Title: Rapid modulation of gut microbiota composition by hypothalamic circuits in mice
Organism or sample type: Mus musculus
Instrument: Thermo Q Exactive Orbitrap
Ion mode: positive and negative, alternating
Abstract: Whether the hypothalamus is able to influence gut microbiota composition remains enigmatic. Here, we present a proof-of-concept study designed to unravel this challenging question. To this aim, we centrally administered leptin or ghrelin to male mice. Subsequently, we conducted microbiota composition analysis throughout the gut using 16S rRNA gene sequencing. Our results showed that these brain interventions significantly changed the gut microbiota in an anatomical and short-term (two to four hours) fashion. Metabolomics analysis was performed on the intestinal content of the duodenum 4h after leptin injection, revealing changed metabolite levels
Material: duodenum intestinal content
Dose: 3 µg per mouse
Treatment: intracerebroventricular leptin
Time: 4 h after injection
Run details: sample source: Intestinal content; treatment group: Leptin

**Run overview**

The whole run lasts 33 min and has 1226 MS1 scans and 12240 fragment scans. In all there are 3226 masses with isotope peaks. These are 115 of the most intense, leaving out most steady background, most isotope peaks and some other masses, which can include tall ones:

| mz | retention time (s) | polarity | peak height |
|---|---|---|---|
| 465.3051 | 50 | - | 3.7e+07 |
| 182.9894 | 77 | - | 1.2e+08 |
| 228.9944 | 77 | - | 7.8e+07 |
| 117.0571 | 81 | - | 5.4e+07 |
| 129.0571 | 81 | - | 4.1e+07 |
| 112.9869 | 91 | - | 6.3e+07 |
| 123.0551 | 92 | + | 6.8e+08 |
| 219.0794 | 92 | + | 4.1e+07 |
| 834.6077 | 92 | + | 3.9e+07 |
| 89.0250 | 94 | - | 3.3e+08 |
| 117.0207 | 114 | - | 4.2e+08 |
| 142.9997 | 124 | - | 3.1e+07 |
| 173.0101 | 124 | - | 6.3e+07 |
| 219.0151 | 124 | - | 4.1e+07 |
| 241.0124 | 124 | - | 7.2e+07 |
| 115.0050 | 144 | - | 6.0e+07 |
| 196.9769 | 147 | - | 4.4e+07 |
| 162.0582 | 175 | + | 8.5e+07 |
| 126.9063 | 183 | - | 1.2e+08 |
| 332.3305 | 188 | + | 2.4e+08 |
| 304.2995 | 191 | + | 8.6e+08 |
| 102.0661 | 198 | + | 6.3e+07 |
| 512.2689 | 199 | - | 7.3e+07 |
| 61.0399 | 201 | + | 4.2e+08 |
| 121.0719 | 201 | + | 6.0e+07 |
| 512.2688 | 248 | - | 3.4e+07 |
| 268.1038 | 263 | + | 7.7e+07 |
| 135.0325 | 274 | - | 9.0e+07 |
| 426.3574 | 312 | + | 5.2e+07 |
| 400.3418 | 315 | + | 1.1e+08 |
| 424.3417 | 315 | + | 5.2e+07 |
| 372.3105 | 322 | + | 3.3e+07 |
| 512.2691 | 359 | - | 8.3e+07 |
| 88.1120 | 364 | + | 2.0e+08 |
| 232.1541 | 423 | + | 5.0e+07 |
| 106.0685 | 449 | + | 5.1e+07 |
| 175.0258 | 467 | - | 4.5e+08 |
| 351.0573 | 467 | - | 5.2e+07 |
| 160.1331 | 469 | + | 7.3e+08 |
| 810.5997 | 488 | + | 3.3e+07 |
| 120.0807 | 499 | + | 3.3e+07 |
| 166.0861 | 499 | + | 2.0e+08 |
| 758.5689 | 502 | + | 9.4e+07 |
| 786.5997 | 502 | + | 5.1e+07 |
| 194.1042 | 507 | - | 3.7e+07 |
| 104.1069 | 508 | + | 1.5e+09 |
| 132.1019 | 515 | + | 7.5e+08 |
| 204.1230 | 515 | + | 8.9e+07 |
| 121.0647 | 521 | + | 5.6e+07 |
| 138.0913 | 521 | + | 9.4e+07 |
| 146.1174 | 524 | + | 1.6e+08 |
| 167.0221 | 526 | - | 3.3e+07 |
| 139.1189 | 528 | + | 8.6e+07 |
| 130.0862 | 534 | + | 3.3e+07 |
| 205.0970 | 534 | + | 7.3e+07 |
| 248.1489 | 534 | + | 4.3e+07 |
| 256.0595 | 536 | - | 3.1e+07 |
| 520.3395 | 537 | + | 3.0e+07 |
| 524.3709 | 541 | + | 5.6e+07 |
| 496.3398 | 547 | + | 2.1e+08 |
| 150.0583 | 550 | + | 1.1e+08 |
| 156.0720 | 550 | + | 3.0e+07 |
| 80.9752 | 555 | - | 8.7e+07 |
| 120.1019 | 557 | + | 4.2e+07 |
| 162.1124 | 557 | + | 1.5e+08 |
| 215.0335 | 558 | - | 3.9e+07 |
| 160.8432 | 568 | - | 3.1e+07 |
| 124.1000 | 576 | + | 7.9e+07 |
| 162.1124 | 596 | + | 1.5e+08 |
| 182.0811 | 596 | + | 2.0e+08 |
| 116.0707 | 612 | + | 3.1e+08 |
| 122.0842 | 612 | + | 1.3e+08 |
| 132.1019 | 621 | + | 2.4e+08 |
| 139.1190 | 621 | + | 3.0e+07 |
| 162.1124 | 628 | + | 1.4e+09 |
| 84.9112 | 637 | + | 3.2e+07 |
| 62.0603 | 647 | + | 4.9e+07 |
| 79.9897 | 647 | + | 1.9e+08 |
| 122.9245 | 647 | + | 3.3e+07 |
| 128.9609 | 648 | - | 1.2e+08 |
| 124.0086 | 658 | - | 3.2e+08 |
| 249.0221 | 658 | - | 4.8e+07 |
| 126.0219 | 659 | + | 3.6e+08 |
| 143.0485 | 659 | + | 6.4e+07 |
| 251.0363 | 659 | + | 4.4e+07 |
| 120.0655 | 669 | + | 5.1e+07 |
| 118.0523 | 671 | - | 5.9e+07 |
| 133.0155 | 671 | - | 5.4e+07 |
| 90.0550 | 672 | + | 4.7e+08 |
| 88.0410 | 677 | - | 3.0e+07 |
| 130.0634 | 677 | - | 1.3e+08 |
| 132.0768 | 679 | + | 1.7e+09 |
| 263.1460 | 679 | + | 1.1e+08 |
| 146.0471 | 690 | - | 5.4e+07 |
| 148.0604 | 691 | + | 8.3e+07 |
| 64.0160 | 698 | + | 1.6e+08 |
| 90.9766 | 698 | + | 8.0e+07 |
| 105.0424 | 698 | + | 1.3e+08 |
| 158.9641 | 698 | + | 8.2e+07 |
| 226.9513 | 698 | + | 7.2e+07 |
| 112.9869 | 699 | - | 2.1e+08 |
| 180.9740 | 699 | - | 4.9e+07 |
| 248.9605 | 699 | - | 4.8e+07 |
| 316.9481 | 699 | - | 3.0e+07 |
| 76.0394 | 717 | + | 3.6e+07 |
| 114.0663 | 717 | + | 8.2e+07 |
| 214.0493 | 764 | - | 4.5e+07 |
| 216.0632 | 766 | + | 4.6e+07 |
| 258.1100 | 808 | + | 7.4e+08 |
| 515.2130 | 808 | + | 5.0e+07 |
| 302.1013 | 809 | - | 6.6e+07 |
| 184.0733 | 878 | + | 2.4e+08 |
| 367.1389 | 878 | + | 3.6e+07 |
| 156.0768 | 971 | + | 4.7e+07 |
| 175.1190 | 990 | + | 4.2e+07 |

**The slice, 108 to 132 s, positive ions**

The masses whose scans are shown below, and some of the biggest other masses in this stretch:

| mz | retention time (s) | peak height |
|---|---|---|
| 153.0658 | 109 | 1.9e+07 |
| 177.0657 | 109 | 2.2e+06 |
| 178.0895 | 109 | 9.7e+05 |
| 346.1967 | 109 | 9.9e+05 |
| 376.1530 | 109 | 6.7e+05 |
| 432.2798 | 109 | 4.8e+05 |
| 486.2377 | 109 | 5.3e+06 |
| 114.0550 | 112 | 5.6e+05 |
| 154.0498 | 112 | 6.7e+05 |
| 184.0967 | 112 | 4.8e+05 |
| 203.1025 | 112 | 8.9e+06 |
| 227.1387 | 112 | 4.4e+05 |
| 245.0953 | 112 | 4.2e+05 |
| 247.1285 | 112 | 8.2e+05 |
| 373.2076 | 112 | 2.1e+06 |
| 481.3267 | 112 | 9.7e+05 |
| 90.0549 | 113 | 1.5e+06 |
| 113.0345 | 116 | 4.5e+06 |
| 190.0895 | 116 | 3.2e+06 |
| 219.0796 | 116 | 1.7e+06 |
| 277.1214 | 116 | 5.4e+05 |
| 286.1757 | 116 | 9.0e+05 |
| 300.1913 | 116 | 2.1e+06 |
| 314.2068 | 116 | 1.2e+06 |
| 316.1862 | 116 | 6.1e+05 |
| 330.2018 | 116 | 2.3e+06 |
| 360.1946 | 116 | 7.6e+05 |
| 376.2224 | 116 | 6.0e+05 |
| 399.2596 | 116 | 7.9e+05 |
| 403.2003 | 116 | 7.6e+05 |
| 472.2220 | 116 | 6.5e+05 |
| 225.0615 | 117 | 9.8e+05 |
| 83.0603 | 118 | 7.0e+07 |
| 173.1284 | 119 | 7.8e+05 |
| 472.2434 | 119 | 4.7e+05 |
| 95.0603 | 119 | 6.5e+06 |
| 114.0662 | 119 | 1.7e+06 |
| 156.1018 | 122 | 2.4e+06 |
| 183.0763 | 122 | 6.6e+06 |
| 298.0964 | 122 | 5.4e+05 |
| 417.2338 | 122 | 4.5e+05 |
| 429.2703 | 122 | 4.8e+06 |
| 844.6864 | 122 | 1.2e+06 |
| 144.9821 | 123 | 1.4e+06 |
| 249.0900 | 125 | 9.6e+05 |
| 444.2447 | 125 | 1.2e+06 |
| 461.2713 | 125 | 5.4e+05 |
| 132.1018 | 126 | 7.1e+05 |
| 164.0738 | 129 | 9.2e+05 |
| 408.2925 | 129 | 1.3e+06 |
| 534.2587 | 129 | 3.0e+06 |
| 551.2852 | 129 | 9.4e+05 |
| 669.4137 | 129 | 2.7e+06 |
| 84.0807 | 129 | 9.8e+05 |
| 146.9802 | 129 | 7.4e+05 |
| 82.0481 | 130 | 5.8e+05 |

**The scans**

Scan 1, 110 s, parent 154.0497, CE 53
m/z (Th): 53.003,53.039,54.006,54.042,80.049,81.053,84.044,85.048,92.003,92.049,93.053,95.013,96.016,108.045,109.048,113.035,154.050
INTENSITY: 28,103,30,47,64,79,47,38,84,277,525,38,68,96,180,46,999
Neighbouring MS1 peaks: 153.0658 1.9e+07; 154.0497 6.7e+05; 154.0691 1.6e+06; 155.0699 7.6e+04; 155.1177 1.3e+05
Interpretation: Ion C7H8NO3+, likely [M+H]+ of C7H7NO3; structure open. The spectrum may be mixed.

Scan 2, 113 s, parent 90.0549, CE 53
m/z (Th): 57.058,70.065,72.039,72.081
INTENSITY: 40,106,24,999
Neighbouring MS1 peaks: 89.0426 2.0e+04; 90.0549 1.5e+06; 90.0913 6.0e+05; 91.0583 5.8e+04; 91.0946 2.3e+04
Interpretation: Ion formula C3H8NO2+; adduct and structure open. Much of the strong signal is not assigned to this ion.

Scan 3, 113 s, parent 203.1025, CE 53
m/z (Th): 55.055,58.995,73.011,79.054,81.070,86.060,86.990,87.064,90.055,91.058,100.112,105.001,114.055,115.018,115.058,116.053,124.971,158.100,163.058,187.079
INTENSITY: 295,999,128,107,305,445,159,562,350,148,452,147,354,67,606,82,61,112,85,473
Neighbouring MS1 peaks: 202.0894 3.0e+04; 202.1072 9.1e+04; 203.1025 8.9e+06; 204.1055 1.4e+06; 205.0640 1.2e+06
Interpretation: Ion formula probably C8H15N2O4+. Much of the strong signal is not assigned to this ion.

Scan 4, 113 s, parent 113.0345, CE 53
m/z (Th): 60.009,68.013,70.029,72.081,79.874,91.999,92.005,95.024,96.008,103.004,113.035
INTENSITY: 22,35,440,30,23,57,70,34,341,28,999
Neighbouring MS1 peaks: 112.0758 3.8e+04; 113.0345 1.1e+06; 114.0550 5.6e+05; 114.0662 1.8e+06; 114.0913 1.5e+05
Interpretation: [M+H]+ of C4H4N2O2; probably Uracil, O=c1cc[nH]c(=O)[nH]1 or a near isomer. Class: Diazines.
Assigned peaks: 68.013 C3H2NO+ (loss of CH3NO); 70.029 C3H4NO+ (loss of HNCO); 95.024 C4H3N2O+ (loss of H2O); 96.008 C4H2NO2+ (loss of NH3); 113.035 C4H5N2O2+ (precursor)
Ranked candidates for C4H4N2O2 [M+H]+: Uracil, O=c1cc[nH]c(=O)[nH]1 (0.39); something else (0.61)

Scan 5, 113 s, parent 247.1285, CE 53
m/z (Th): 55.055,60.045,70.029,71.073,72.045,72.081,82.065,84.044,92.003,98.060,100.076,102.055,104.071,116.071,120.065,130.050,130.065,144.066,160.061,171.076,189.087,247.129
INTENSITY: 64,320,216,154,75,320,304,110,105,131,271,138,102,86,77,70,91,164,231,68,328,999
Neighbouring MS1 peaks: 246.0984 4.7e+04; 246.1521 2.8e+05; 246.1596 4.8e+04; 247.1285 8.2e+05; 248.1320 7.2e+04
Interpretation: Ion formula probably C10H19N2O5+.
Assigned peaks: 55.055 C4H7+ (loss of C6H12N2O5); 60.045 C2H6NO+ (loss of C8H13NO4); 70.029 C3H4NO+ (loss of C7H15NO4); 72.045 C3H6NO+ (loss of C7H13NO4); 72.081 C4H10N+ (loss of C6H9NO5); 82.065 C5H8N+ (loss of C5H11NO5); 84.044 C4H6NO+ (loss of C6H13NO4); 98.060 C5H8NO+ (loss of C5H11NO4); 100.076 C5H10NO+ (loss of C5H9NO4); 102.055 C4H8NO2+ (loss of C6H11NO3); 104.071 C4H10NO2+ (loss of C6H9NO3); 116.071 C5H10NO2+ (loss of C5H9NO3); 120.065 C4H10NO3+ (loss of C6H9NO2); 130.050 C5H8NO3+ (loss of C5H11NO2); 130.065 C9H8N+; 144.066 C6H10NO3+ (loss of C4H9NO2); 160.061 C6H10NO4+ (loss of C4H9NO); 171.076 C7H11N2O3+ (loss of C3H8O2); 189.087 C7H13N2O4+ (loss of C3H6O); 247.129 C10H19N2O5+ (precursor)

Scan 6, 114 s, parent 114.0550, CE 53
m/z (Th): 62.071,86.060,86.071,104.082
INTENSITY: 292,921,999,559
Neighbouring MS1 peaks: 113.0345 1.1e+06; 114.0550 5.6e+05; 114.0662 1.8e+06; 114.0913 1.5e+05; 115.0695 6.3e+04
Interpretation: Comes out with scan 3, which has this ion among its fragments, so it may be a piece formed before the scan. From this scan alone: Ion C5H8NO2+, likely [M+H]+ of C5H7NO2; structure open. The spectrum may be mixed.

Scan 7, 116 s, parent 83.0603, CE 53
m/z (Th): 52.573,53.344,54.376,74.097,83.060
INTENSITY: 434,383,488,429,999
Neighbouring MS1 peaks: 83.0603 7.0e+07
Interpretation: Ion formula C4H7N2+; adduct and structure open. A better scan would help confirm this. Much of the strong signal is not assigned to this ion.

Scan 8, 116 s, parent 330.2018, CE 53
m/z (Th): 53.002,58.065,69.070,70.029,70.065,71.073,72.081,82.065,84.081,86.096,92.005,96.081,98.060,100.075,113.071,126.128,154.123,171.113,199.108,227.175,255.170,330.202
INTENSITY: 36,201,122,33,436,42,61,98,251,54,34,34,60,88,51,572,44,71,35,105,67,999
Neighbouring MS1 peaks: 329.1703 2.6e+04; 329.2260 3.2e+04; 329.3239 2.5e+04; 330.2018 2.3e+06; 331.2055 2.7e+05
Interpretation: Losses from the precursor: C2H5NO2 to 255.170. Low-mass fragments fit 171.113 C8H15N2O2+, 154.123 C9H16NO+, 126.128 C8H16N+, 113.071 C5H9N2O+, 100.075 C5H10NO+, 98.060 C5H8NO+, 96.081 C6H10N+, 86.096 C5H12N+, 84.081 C5H10N+, 82.065 C5H8N+, 72.081 C4H10N+, 70.065 C4H8N+, 70.029 C3H4NO+, 69.070 C5H9+, 58.065 C3H8N+. Tentative formulas, best first: C15H28N3O5+, score 0.44.

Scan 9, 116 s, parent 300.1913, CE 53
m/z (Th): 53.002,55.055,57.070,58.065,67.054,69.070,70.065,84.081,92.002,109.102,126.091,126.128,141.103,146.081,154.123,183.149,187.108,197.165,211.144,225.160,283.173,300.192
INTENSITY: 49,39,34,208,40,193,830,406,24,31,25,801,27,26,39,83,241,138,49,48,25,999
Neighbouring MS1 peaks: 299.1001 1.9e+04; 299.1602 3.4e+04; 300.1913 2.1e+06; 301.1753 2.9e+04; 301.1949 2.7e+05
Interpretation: Ion formula probably C14H26N3O4+. This spectrum alone may not be enough to confirm it.
Assigned peaks: 53.002 C3HO+; 55.055 C4H7+; 57.070 C4H9+; 58.065 C3H8N+; 67.054 C5H7+; 69.070 C5H9+; 70.065 C4H8N+; 84.081 C5H10N+; 126.128 C8H16N+ (loss of C6H10N2O4); 154.123 C9H16NO+ (loss of C5H10N2O3); 183.149 C10H19N2O+ (loss of C4H7NO3); 187.108 C8H15N2O3+ (loss of C6H11NO); 197.165 C11H21N2O+ (loss of C3H5NO3); 211.144 C11H19N2O2+ (loss of C3H7NO2); 225.160 C12H21N2O2+ (loss of C2H5NO2); 300.192 C14H26N3O4+ (precursor)
Ranked candidates for C14H25N3O4 [M+H]+: Ala-Pro-Ile, CCC(C)C(NC(=O)C1CCCN1C(=O)C(C)N)C(=O)O (0.18); Ala-Ile-Pro, CCC(C)C(NC(=O)C(C)N)C(=O)N1CCCC1C(=O)O (0.06); Ala-Pro-Leu, CC(C)CC(NC(=O)C1CCCN1C(=O)C(C)N)C(=O)O (0.04); something else (0.72)

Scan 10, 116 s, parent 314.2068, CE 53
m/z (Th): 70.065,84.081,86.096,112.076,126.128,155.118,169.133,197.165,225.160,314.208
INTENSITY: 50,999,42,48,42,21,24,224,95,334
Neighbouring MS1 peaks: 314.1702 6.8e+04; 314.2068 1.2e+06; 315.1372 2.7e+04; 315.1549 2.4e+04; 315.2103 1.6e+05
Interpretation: Low-mass fragments fit 84.081 C5H10N+. Tentative formulas, best first: C15H28N3O4+, score 0.20.

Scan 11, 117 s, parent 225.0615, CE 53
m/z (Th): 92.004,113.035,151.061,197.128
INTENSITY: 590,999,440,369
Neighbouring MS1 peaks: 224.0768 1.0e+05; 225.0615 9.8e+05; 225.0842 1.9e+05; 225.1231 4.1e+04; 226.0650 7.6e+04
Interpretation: Ion formula probably C8H9N4O4+.
Assigned peaks: 113.035 C4H5N2O2+ (loss of C4H4N2O2); 151.061 C6H7N4O+ (loss of C2H2O3)

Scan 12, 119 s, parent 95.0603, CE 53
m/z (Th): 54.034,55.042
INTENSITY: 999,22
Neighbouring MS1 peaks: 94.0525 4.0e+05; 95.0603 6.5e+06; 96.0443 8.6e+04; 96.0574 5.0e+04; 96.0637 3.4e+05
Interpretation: Ion formula C5H7N2+; adduct and structure open.
Assigned peaks: 54.034 C3H4N+ (loss of C2H3N)

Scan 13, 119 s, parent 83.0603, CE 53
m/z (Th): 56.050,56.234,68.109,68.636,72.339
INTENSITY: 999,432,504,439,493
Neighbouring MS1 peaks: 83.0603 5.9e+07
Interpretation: Ion formula C4H7N2+; adduct and structure open. A better scan would help confirm this. Much of the strong signal is not assigned to this ion.

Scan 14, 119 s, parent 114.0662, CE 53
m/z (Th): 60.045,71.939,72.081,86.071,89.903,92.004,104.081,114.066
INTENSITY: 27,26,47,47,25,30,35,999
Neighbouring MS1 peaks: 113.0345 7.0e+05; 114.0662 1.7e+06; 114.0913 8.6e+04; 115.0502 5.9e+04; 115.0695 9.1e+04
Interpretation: Ion C4H8N3O+, likely [M+H]+ of C4H7N3O; structure open.

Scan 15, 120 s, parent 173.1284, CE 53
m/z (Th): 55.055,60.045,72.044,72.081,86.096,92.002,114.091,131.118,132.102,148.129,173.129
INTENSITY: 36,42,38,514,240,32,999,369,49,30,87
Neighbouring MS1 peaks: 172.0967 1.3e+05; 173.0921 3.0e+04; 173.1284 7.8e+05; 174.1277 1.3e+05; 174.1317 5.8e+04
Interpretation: Level 2: N-(4-acetamidobutyl)acetamide | C8H16N2O2 | [M+H]+ | CC(=O)NCCCCNC(C)=O. Class: Organic acids and derivatives / Carboxylic acids and derivatives.
Assigned peaks: 60.045 C2H6NO+ (loss of C6H11NO); 72.044 C3H6NO+ (loss of C5H11NO); 72.081 C4H10N+ (loss of C4H7NO2); 86.096 C5H12N+ (loss of C3H5NO2); 114.091 C6H12NO+ (*CCCCNC(C)=O); 131.118 C6H15N2O+ (loss of C2H2O); 132.102 C6H14NO2+ (loss of C2H3N); 173.129 C8H17N2O2+ (precursor)

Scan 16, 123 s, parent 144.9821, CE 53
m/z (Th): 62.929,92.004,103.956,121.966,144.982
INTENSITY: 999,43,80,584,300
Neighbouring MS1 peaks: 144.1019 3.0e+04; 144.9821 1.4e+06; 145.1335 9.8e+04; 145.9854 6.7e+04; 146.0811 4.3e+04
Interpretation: Likely inorganic or metal-containing ion.

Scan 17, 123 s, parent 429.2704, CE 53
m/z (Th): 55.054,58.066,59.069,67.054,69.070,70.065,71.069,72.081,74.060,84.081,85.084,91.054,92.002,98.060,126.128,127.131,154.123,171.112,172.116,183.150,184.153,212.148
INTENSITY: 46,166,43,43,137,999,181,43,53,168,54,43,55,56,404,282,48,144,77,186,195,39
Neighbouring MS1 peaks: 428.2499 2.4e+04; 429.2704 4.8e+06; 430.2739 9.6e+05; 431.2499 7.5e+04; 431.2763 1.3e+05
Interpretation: Ion formula probably C20H37N4O6+. This spectrum alone may not be enough to confirm it.
Assigned peaks: 55.054 C4H7+; 58.066 C3H8N+; 67.054 C5H7+; 69.070 C5H9+; 70.065 C4H8N+; 72.081 C4H10N+; 74.060 C3H8NO+; 84.081 C5H10N+; 91.054 C7H7+; 98.060 C5H8NO+; 126.128 C8H16N+; 154.123 C9H16NO+; 171.112 C8H15N2O2+; 183.150 C10H19N2O+

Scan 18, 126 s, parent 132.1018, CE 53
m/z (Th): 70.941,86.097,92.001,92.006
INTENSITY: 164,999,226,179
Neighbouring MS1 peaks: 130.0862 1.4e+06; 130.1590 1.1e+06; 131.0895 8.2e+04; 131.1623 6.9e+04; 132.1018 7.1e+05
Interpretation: Ion C6H14NO2+, likely [M+H]+ of C6H13NO2; structure open. Class: Carboxylic acids and derivatives.
Assigned peaks: 86.097 C5H12N+ (loss of CH2O2)
Ranked candidates for C6H13NO2 [M+H]+: Isoleucine, CCC(C)C(N)C(=O)O (0.27); Leucine, CC(C)CC(N)C(=O)O (0.06); something else (0.67)

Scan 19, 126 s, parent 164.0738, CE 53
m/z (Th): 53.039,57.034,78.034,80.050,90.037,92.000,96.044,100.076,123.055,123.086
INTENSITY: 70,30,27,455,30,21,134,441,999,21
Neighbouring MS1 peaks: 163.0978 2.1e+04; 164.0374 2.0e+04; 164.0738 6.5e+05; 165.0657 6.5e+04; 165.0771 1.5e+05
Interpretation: Low-mass fragments fit 100.076 C5H10NO+.

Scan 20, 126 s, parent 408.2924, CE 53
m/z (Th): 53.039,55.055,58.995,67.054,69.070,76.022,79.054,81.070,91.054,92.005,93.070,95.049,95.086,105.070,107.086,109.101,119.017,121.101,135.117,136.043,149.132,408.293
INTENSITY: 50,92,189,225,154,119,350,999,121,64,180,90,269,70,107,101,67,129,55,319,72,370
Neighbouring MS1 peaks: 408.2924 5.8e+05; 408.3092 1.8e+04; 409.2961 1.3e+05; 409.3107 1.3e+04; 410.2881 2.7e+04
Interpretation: Ion C24H42NO2S+, likely [M+H]+ of C24H41NO2S; structure open. Class: Prenol lipids.
Assigned peaks: 53.039 C4H5+; 55.055 C4H7+; 58.995 C2H3S+; 67.054 C5H7+; 69.070 C5H9+; 76.022 C2H6NS+; 79.054 C6H7+; 81.070 C6H9+; 91.054 C7H7+; 93.070 C7H9+; 95.049 C6H7O+; 95.086 C7H11+; 105.070 C8H9+; 107.086 C8H11+; 109.101 C8H13+; 119.017 C4H7O2S+; 121.101 C9H13+; 135.117 C10H15+; 136.043 C4H10NO2S+; 149.132 C11H17+; 408.293 C24H42NO2S+ (precursor)
Ranked candidates for C24H41NO2S [M+H]+: COC(=O)C(N)CSCC=C(C)CCC=C(C)CCC=C(C)CCC=C(C)C (0.35); COC(=O)C(CS)NCC=C(C)CCC=C(C)CCC=C(C)CCC=C(C)C (0.04); COC(=O)C(N)CSC(C=C(C)CCC=C(C)C)CC=C(C)CCC=C(C)C (0.03); something else (0.58)

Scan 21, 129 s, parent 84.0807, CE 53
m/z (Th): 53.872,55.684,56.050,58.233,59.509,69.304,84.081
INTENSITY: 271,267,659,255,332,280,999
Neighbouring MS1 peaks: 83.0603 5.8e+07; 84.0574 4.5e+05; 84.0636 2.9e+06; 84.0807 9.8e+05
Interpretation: Ion formula C5H10N+; adduct and structure open. A better scan would help confirm this. The spectrum may be mixed.

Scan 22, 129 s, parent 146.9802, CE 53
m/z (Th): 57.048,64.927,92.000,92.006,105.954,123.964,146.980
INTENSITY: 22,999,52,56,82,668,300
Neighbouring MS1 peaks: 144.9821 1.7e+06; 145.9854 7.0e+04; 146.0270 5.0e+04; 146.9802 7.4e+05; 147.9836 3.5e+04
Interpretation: Likely inorganic or metal-containing ion.

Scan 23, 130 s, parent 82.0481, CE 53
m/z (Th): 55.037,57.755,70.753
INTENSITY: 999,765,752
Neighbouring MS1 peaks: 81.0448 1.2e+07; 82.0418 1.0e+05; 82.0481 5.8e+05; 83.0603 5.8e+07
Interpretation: Ion formula C4H5N2+; adduct and structure open. The selected precursor is its M+1 isotope peak.

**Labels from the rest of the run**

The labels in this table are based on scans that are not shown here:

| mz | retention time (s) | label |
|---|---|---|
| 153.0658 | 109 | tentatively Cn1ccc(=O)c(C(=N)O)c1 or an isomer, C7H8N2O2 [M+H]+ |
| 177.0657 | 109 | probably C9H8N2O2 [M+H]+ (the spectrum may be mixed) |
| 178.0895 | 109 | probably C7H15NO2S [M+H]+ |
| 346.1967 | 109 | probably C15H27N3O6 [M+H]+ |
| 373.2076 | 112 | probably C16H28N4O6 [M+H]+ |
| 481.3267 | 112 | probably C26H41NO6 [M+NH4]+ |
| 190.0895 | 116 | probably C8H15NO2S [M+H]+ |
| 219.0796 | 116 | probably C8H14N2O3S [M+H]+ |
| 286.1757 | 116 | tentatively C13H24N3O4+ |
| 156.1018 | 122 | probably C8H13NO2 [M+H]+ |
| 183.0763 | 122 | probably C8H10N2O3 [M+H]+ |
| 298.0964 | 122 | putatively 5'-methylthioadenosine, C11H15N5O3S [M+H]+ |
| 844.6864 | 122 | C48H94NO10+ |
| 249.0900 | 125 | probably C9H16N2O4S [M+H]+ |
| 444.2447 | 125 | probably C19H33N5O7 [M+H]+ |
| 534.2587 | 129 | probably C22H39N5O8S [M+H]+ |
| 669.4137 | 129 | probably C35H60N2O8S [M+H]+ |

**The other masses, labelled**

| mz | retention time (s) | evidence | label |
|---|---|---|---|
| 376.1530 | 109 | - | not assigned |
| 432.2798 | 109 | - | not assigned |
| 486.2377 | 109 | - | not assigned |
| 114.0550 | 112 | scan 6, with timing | C5H8NO2+, probably an in-source fragment of the molecule that gives 203.1025 (tentatively C8H15N2O4+) |
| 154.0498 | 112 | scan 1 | probably C7H7NO3 [M+H]+ (the spectrum may be mixed) |
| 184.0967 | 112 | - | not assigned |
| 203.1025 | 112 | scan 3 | tentatively C8H15N2O4+ (the spectrum may be mixed) |
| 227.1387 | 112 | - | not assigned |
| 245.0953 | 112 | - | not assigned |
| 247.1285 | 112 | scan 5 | tentatively C10H19N2O5+ |
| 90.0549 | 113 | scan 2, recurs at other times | probably C3H8NO2+ (the spectrum may be mixed) (perhaps background, or a peak's tail) |
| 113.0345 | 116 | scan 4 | likely Uracil or an isomer, C4H4N2O2 [M+H]+ |
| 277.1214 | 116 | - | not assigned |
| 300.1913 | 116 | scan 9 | tentatively C14H26N3O4+ |
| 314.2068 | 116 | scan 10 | not assigned |
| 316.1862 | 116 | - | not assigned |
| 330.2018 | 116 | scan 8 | not assigned |
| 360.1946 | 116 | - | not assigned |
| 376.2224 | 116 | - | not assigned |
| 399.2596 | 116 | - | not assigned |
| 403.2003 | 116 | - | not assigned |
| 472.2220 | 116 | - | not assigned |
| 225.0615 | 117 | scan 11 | tentatively C8H9N4O4+ |
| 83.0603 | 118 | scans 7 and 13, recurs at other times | probably C4H7N2+ (the spectrum may be mixed) (perhaps background, or a peak's tail) |
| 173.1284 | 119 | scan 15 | putatively N-(4-acetamidobutyl)acetamide, C8H16N2O2 [M+H]+ |
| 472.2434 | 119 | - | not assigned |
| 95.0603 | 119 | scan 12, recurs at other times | C5H7N2+ (perhaps background, or a peak's tail) |
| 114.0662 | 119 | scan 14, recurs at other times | probably C4H7N3O [M+H]+ (perhaps background, or a peak's tail) |
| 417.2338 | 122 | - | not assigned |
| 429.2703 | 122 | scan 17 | tentatively C20H37N4O6+ |
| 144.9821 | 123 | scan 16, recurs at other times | probably an inorganic or metal-containing ion (perhaps background, or a peak's tail) |
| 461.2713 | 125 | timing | probably [M+NH4]+ of the molecule that gives 444.2447 (C19H33N5O7) |
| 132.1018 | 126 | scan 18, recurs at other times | probably C6H13NO2 [M+H]+ (perhaps background, or a peak's tail) |
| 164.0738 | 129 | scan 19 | not assigned |
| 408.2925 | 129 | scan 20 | probably C24H41NO2S [M+H]+ |
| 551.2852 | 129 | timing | probably [M+NH4]+ of the molecule that gives 534.2587 (C22H39N5O8S) |
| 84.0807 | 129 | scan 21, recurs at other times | probably C5H10N+ (the spectrum may be mixed) (perhaps background, or a peak's tail) |
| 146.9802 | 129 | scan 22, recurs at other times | probably an inorganic or metal-containing ion (perhaps background, or a peak's tail) |
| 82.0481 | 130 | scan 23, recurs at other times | perhaps an isotope peak of C4H5N2+ (perhaps background, or a peak's tail) |

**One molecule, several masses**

- At 125 s, 2 masses probably come from one molecule, C19H33N5O7: 444.2447 [M+H]+ and 461.2713 [M+NH4]+.
- At 129 s, 2 masses probably come from one molecule, C22H39N5O8S: 534.2587 [M+H]+ and 551.2852 [M+NH4]+.